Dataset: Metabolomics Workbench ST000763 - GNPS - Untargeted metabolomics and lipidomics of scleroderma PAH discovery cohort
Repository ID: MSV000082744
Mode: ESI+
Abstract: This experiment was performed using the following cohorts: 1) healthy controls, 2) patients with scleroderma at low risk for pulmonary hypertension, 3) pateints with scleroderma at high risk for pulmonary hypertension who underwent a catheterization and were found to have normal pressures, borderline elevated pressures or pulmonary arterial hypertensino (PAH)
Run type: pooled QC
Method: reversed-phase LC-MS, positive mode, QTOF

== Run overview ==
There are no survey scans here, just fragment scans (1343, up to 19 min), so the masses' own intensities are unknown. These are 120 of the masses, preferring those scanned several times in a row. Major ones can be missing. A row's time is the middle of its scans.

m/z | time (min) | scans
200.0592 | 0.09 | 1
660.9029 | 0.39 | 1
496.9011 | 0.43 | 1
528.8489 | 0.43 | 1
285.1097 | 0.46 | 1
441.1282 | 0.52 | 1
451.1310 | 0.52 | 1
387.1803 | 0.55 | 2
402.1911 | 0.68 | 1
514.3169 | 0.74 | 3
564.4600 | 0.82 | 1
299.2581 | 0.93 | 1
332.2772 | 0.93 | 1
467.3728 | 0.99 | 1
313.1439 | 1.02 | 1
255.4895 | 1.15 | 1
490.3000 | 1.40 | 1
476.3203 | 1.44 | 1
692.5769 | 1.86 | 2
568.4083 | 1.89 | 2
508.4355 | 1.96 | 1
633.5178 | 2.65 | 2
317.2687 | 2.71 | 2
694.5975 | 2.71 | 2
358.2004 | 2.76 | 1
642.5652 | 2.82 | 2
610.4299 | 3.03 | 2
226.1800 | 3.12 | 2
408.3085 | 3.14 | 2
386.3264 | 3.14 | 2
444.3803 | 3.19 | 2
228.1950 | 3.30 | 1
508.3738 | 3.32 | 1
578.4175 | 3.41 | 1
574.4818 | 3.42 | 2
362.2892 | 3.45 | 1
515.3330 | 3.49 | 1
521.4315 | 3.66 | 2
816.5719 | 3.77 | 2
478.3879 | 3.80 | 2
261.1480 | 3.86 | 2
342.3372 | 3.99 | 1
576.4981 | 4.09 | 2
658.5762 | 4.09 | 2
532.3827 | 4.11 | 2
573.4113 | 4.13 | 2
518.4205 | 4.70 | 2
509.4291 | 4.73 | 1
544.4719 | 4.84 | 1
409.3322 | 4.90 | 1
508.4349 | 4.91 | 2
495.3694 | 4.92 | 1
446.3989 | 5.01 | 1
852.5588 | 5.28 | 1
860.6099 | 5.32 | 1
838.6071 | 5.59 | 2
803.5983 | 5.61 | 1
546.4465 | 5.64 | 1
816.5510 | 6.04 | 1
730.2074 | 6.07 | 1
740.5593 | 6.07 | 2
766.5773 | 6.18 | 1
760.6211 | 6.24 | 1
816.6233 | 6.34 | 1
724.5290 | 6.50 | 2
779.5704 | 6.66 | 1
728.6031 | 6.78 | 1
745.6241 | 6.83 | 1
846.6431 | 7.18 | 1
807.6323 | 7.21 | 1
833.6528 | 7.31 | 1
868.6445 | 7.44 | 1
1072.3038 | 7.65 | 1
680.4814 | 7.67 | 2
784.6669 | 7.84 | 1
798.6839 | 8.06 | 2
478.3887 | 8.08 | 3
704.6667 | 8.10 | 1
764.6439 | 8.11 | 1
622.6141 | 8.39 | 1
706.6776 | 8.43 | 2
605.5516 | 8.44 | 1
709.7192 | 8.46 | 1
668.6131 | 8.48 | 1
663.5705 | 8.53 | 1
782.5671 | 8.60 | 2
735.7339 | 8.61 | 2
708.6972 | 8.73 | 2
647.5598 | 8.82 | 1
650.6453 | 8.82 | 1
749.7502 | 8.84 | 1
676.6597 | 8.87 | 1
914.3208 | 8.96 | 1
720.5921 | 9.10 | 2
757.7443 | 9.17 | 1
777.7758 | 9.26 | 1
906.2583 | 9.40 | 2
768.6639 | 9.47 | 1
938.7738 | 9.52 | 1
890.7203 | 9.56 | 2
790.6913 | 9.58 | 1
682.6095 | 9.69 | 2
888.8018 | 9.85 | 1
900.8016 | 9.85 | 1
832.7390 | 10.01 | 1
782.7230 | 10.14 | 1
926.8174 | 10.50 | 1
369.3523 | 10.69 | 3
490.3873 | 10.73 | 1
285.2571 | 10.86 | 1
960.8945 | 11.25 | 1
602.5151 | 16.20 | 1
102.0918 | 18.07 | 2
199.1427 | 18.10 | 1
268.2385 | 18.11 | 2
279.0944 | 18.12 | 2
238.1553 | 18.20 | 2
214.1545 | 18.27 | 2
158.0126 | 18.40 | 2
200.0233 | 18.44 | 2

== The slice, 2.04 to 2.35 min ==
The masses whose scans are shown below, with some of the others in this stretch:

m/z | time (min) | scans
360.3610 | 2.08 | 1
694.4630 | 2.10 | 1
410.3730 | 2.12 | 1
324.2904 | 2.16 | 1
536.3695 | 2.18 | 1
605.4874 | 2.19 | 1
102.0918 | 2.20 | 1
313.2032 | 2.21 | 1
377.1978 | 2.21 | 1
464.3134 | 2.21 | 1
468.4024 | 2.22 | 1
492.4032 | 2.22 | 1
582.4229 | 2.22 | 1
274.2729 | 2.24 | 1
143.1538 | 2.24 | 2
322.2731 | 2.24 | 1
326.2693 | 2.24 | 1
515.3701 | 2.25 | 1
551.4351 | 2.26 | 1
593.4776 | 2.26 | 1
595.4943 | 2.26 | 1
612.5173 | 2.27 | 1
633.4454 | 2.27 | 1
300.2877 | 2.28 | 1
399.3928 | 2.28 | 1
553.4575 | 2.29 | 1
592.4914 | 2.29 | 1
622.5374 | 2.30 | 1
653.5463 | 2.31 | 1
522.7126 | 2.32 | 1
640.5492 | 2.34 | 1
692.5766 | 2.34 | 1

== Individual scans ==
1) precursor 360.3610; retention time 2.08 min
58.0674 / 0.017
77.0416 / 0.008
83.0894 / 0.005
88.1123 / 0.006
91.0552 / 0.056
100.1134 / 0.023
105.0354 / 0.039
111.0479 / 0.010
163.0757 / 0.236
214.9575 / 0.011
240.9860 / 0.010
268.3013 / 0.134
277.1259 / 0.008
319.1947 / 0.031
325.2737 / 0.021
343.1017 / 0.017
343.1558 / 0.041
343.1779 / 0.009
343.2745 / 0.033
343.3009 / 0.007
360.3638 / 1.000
The ion is C25H46N+.

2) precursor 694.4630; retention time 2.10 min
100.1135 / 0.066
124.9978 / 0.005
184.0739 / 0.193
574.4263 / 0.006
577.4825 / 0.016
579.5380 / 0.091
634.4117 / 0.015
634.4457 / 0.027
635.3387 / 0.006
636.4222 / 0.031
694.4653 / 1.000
Tentative composition C35H69NO10P+.
Peak formulas, by exact mass:
- 100.1135 C6H14N+
- 184.0739 C5H15NO4P+
- 634.4117 C32H61NO9P+ (loss of C3H8O)
- 634.4457 C33H65NO8P+ (loss of C2H4O2)
- 636.4222 C32H63NO9P+ (loss of C3H6O)
- 694.4653 precursor

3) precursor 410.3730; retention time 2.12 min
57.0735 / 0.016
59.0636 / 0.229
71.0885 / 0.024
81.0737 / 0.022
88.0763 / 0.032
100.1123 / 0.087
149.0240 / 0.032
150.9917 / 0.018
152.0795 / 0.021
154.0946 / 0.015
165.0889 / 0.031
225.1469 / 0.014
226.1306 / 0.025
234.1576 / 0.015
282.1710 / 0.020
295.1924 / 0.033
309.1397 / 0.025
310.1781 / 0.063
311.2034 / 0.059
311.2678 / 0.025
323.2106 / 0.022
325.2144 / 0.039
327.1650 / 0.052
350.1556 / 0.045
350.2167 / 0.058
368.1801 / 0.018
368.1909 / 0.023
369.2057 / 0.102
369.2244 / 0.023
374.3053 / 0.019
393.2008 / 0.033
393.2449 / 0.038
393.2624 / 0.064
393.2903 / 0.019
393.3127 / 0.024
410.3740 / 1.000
By mass alone: 100.1123 C6H14N+, 88.0763 C4H10NO+. No confident formula. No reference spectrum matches.

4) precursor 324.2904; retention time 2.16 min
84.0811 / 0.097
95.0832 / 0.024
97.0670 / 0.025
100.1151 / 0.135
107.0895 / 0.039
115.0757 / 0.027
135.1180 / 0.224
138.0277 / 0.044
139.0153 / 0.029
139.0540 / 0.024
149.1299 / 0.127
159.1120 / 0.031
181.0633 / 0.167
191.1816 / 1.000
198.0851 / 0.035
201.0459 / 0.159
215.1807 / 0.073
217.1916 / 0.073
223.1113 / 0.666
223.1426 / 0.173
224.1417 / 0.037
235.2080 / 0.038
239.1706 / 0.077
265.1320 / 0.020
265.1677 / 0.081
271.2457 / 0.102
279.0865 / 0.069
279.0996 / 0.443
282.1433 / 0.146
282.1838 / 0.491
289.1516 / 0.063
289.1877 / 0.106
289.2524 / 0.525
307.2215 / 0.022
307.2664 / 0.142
Neutral losses: NH3 to 307.2664. By mass alone: 135.1180 C10H15+, 84.0811 C5H10N+. No confident formula. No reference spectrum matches.

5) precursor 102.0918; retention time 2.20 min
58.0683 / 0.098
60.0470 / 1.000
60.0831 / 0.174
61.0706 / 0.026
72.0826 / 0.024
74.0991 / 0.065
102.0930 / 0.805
Tentative composition C5H12NO+.

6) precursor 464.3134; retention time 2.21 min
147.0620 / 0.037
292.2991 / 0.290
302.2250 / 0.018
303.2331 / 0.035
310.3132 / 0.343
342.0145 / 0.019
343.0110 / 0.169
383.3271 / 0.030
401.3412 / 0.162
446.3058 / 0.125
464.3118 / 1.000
Probably LPE O-18:2, C23H46NO6P, as [M+H]+.
Peak formulas, by exact mass:
- 292.2991 C20H38N+
- 303.2331 C20H31O2+
- 310.3132 C20H40NO+
- 446.3058 C23H45NO5P+ (loss of H2O)
- 464.3118 precursor

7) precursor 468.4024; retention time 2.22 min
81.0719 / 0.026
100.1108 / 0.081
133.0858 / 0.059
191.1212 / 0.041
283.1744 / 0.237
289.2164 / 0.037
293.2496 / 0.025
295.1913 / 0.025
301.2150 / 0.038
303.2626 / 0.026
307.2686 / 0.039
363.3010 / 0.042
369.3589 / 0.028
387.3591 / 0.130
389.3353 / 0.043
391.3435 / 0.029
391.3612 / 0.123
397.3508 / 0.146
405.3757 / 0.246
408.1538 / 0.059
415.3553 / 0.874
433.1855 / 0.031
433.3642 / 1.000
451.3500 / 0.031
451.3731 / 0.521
Tentative composition C28H54NO4+. A better scan would help confirm this.

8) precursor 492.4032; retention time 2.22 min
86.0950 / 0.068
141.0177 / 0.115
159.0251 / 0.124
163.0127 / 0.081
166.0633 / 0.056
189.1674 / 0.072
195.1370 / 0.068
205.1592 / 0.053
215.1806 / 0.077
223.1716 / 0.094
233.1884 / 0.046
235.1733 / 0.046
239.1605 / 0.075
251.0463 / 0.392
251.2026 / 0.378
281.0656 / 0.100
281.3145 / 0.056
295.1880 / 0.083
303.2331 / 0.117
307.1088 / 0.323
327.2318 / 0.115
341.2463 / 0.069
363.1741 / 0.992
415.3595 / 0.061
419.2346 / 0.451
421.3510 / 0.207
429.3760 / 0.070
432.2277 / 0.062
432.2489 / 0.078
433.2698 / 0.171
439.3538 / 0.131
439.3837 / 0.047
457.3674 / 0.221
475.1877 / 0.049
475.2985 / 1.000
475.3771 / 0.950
Tentative composition C28H55NNaO4+. Another ion of the same compound would help confirm this.

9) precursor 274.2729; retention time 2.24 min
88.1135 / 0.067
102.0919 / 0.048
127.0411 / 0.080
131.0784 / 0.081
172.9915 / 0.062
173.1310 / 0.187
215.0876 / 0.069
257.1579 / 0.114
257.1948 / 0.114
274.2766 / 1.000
Tentative composition C16H36NO2+. A better scan would help confirm this.

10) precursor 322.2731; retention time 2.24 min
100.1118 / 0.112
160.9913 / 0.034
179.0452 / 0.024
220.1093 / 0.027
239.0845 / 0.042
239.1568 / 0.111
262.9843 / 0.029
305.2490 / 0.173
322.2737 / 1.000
Tentative composition C20H36NO2+.
Peak formulas, by exact mass:
- 100.1118 C6H14N+
- 305.2490 C20H33O2+ (loss of NH3)
- 322.2737 precursor

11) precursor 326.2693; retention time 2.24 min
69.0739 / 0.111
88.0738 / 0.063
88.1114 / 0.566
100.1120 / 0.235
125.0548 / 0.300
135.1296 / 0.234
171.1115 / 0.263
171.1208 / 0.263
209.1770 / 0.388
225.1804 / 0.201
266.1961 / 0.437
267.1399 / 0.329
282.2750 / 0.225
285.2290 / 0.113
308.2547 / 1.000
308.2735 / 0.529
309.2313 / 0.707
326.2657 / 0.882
By mass alone: 100.1120 C6H14N+, 88.1114 C5H14N+. No confident formula. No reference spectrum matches.

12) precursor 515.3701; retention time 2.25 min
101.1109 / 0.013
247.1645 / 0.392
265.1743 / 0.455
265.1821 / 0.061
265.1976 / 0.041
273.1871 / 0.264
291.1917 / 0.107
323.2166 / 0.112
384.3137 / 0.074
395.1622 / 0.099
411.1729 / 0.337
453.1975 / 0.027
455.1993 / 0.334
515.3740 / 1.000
Tentative composition C30H52NaO5+. A better scan would help confirm this.

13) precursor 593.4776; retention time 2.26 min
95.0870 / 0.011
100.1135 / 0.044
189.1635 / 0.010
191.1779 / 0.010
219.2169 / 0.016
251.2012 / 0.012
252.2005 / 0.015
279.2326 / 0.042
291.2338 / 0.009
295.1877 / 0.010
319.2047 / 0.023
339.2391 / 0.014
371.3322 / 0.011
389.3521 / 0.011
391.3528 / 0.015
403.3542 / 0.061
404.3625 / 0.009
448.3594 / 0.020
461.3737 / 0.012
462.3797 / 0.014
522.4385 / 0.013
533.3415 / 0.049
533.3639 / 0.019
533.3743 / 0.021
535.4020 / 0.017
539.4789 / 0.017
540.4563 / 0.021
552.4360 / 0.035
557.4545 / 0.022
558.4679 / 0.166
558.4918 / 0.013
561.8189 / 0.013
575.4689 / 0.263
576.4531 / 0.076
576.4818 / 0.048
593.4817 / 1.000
Tentative composition C36H65O6+.
Peak formulas, by exact mass:
- 251.2012 C16H27O2+
- 279.2326 C18H31O2+
- 319.2047 C23H27O+
- 371.3322 C26H43O+
- 535.4020 C32H55O6+ (loss of C4H10)
- 558.4679 C36H62O4+•
- 575.4689 C36H63O5+ (loss of H2O)
- 593.4817 precursor

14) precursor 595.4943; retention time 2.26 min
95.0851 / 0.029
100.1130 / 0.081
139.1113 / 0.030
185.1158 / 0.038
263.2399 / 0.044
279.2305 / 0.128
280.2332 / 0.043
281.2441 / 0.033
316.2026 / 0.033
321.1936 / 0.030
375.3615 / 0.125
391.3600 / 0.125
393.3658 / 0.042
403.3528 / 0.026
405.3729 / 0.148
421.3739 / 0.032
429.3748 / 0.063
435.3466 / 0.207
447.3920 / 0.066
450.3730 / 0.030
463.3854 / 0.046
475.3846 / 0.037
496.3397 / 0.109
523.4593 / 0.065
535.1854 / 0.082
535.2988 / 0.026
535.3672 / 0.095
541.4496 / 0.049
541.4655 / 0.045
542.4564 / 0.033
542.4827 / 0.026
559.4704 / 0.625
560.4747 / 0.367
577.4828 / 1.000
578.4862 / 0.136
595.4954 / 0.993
Likely formula C36H66O6 ([M+H]+, ion C36H67O6+).
Peak formulas, by exact mass:
- 375.3615 C26H47O+
- 391.3600 C26H47O2+
- 405.3729 C27H49O2+
- 435.3466 C27H47O4+
- 541.4496 C32H61O6+ (loss of C4H6)
- 541.4655 C36H61O3+ (loss of 3 H2O)
- 559.4704 C36H63O4+ (loss of 2 H2O)
- 577.4828 C36H65O5+ (loss of H2O)
- 595.4954 precursor

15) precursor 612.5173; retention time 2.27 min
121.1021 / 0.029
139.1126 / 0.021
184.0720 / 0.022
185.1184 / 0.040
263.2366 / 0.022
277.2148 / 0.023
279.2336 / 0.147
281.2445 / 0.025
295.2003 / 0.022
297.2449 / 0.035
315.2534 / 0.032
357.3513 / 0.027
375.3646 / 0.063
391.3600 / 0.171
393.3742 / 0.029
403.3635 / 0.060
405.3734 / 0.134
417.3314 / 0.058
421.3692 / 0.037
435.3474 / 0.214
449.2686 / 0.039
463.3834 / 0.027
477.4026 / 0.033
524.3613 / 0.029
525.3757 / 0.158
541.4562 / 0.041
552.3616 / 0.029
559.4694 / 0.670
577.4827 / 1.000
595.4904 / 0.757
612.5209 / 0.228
Comes out with scan 14, and the two masses fit one molecule, C36H66O6, as [M+H]+ there and [M+NH4]+ here. The ion is then C36H70NO6+.

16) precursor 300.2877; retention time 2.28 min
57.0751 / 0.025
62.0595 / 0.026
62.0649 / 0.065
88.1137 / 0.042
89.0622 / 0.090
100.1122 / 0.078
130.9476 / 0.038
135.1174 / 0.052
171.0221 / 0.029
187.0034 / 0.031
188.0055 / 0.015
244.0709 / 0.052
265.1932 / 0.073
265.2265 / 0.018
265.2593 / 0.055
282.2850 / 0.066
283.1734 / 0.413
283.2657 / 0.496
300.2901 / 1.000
Tentative composition C18H38NO2+. A better scan would help confirm this.

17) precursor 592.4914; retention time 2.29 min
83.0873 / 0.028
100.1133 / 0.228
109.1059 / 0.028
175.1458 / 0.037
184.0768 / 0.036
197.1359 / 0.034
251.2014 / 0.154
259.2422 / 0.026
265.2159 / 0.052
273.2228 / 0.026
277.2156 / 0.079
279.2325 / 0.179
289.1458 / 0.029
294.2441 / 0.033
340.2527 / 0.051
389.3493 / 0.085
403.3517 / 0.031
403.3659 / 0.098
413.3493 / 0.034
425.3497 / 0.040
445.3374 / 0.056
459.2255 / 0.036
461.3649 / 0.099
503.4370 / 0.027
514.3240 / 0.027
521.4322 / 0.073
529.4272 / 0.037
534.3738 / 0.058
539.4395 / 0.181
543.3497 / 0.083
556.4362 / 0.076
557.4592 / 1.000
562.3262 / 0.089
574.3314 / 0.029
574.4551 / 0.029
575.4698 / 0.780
The ion is C36H66NO5+. A better scan would help confirm this.
Peak formulas, by exact mass:
- 100.1133 C6H14N+
- 251.2014 C16H27O2+
- 265.2159 C17H29O2+
- 277.2156 C18H29O2+
- 279.2325 C18H31O2+
- 461.3649 C29H49O4+
- 557.4592 C36H61O4+ (loss of H2O + NH3)
- 575.4698 C36H63O5+ (loss of NH3)
Chance of each structure:
- CC(C(O)C(O)C(O)C(O)C(O)CN)C1CCC2(C)C1CCC1(C)C2CCC2C3(C)CCC(C)C(C)(C)C3CCC21C as [M+H]+ 16%
- 2-heptacosyl-2,5,7-trihydroxy-3H-chromen-4-one, CCCCCCCCCCCCCCCCCCCCCCCCCCCC1(O)CC(=O)c2c(O)cc(O)cc2O1 as [M+NH4]+ 3%
- something else 81%

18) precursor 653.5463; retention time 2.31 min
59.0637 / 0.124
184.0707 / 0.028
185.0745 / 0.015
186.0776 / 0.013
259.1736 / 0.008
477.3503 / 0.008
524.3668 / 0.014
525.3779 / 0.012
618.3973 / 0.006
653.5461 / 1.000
Tentative composition C38H73N2O6+. Another ion of the same compound would help confirm this.

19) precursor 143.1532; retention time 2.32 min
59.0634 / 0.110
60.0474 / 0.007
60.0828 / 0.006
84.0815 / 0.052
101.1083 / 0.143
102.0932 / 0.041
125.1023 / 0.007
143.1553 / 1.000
Likely formula C8H18N2 ([M+H]+, ion C8H19N2+).
Peak formulas, by exact mass:
- 84.0815 C5H10N+ (loss of C3H9N)
- 101.1083 C5H13N2+ (loss of C3H6)
- 143.1553 precursor
Chance of each structure for C8H18N2 [M+H]+:
- N,N'-di(propan-2-yl)ethene-1,2-diamine, CC(C)NC=CNC(C)C 6%
- N,N'-di(propan-2-yl)ethanimidamide, CC(=NC(C)C)NC(C)C 6%
- something else 88%

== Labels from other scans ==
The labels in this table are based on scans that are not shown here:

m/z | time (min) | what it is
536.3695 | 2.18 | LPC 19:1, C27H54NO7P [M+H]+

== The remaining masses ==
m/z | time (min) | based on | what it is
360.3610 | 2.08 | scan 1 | probably C25H46N+
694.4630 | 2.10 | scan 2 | tentatively C35H69NO10P+
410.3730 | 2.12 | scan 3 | unknown
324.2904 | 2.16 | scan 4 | unknown
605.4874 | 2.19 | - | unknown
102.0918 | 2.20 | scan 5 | tentatively C5H12NO+
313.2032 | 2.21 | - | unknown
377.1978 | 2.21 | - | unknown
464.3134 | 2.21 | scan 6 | likely LPE O-18:2, C23H46NO6P [M+H]+
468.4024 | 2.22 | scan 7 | tentatively C28H54NO4+
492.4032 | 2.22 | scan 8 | tentatively C28H55NNaO4+
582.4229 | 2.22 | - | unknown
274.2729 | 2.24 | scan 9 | tentatively C16H36NO2+
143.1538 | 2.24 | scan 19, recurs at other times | probably C8H18N2 [M+H]+ (perhaps background, or a peak's tail)
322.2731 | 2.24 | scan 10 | tentatively C20H36NO2+
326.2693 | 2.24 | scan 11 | unknown
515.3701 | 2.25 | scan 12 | tentatively C30H52NaO5+
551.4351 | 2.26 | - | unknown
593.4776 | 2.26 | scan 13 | tentatively C36H65O6+
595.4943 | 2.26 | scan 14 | probably C36H66O6 [M+H]+
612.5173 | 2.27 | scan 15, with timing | probably [M+NH4]+ of the molecule that gives 595.4943 (C36H66O6)
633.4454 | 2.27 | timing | probably [M+K]+ of the molecule that gives 595.4943 (C36H66O6)
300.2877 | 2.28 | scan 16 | tentatively C18H38NO2+
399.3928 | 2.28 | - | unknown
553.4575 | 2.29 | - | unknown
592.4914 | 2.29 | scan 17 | probably C36H66NO5+
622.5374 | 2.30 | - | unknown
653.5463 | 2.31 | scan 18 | tentatively C38H73N2O6+
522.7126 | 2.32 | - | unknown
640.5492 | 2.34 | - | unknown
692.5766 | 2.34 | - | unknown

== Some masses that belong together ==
- At 2.26 min, 3 masses probably come from one molecule, C36H66O6: 595.4943 [M+H]+, 612.5173 [M+NH4]+ and 633.4454 [M+K]+.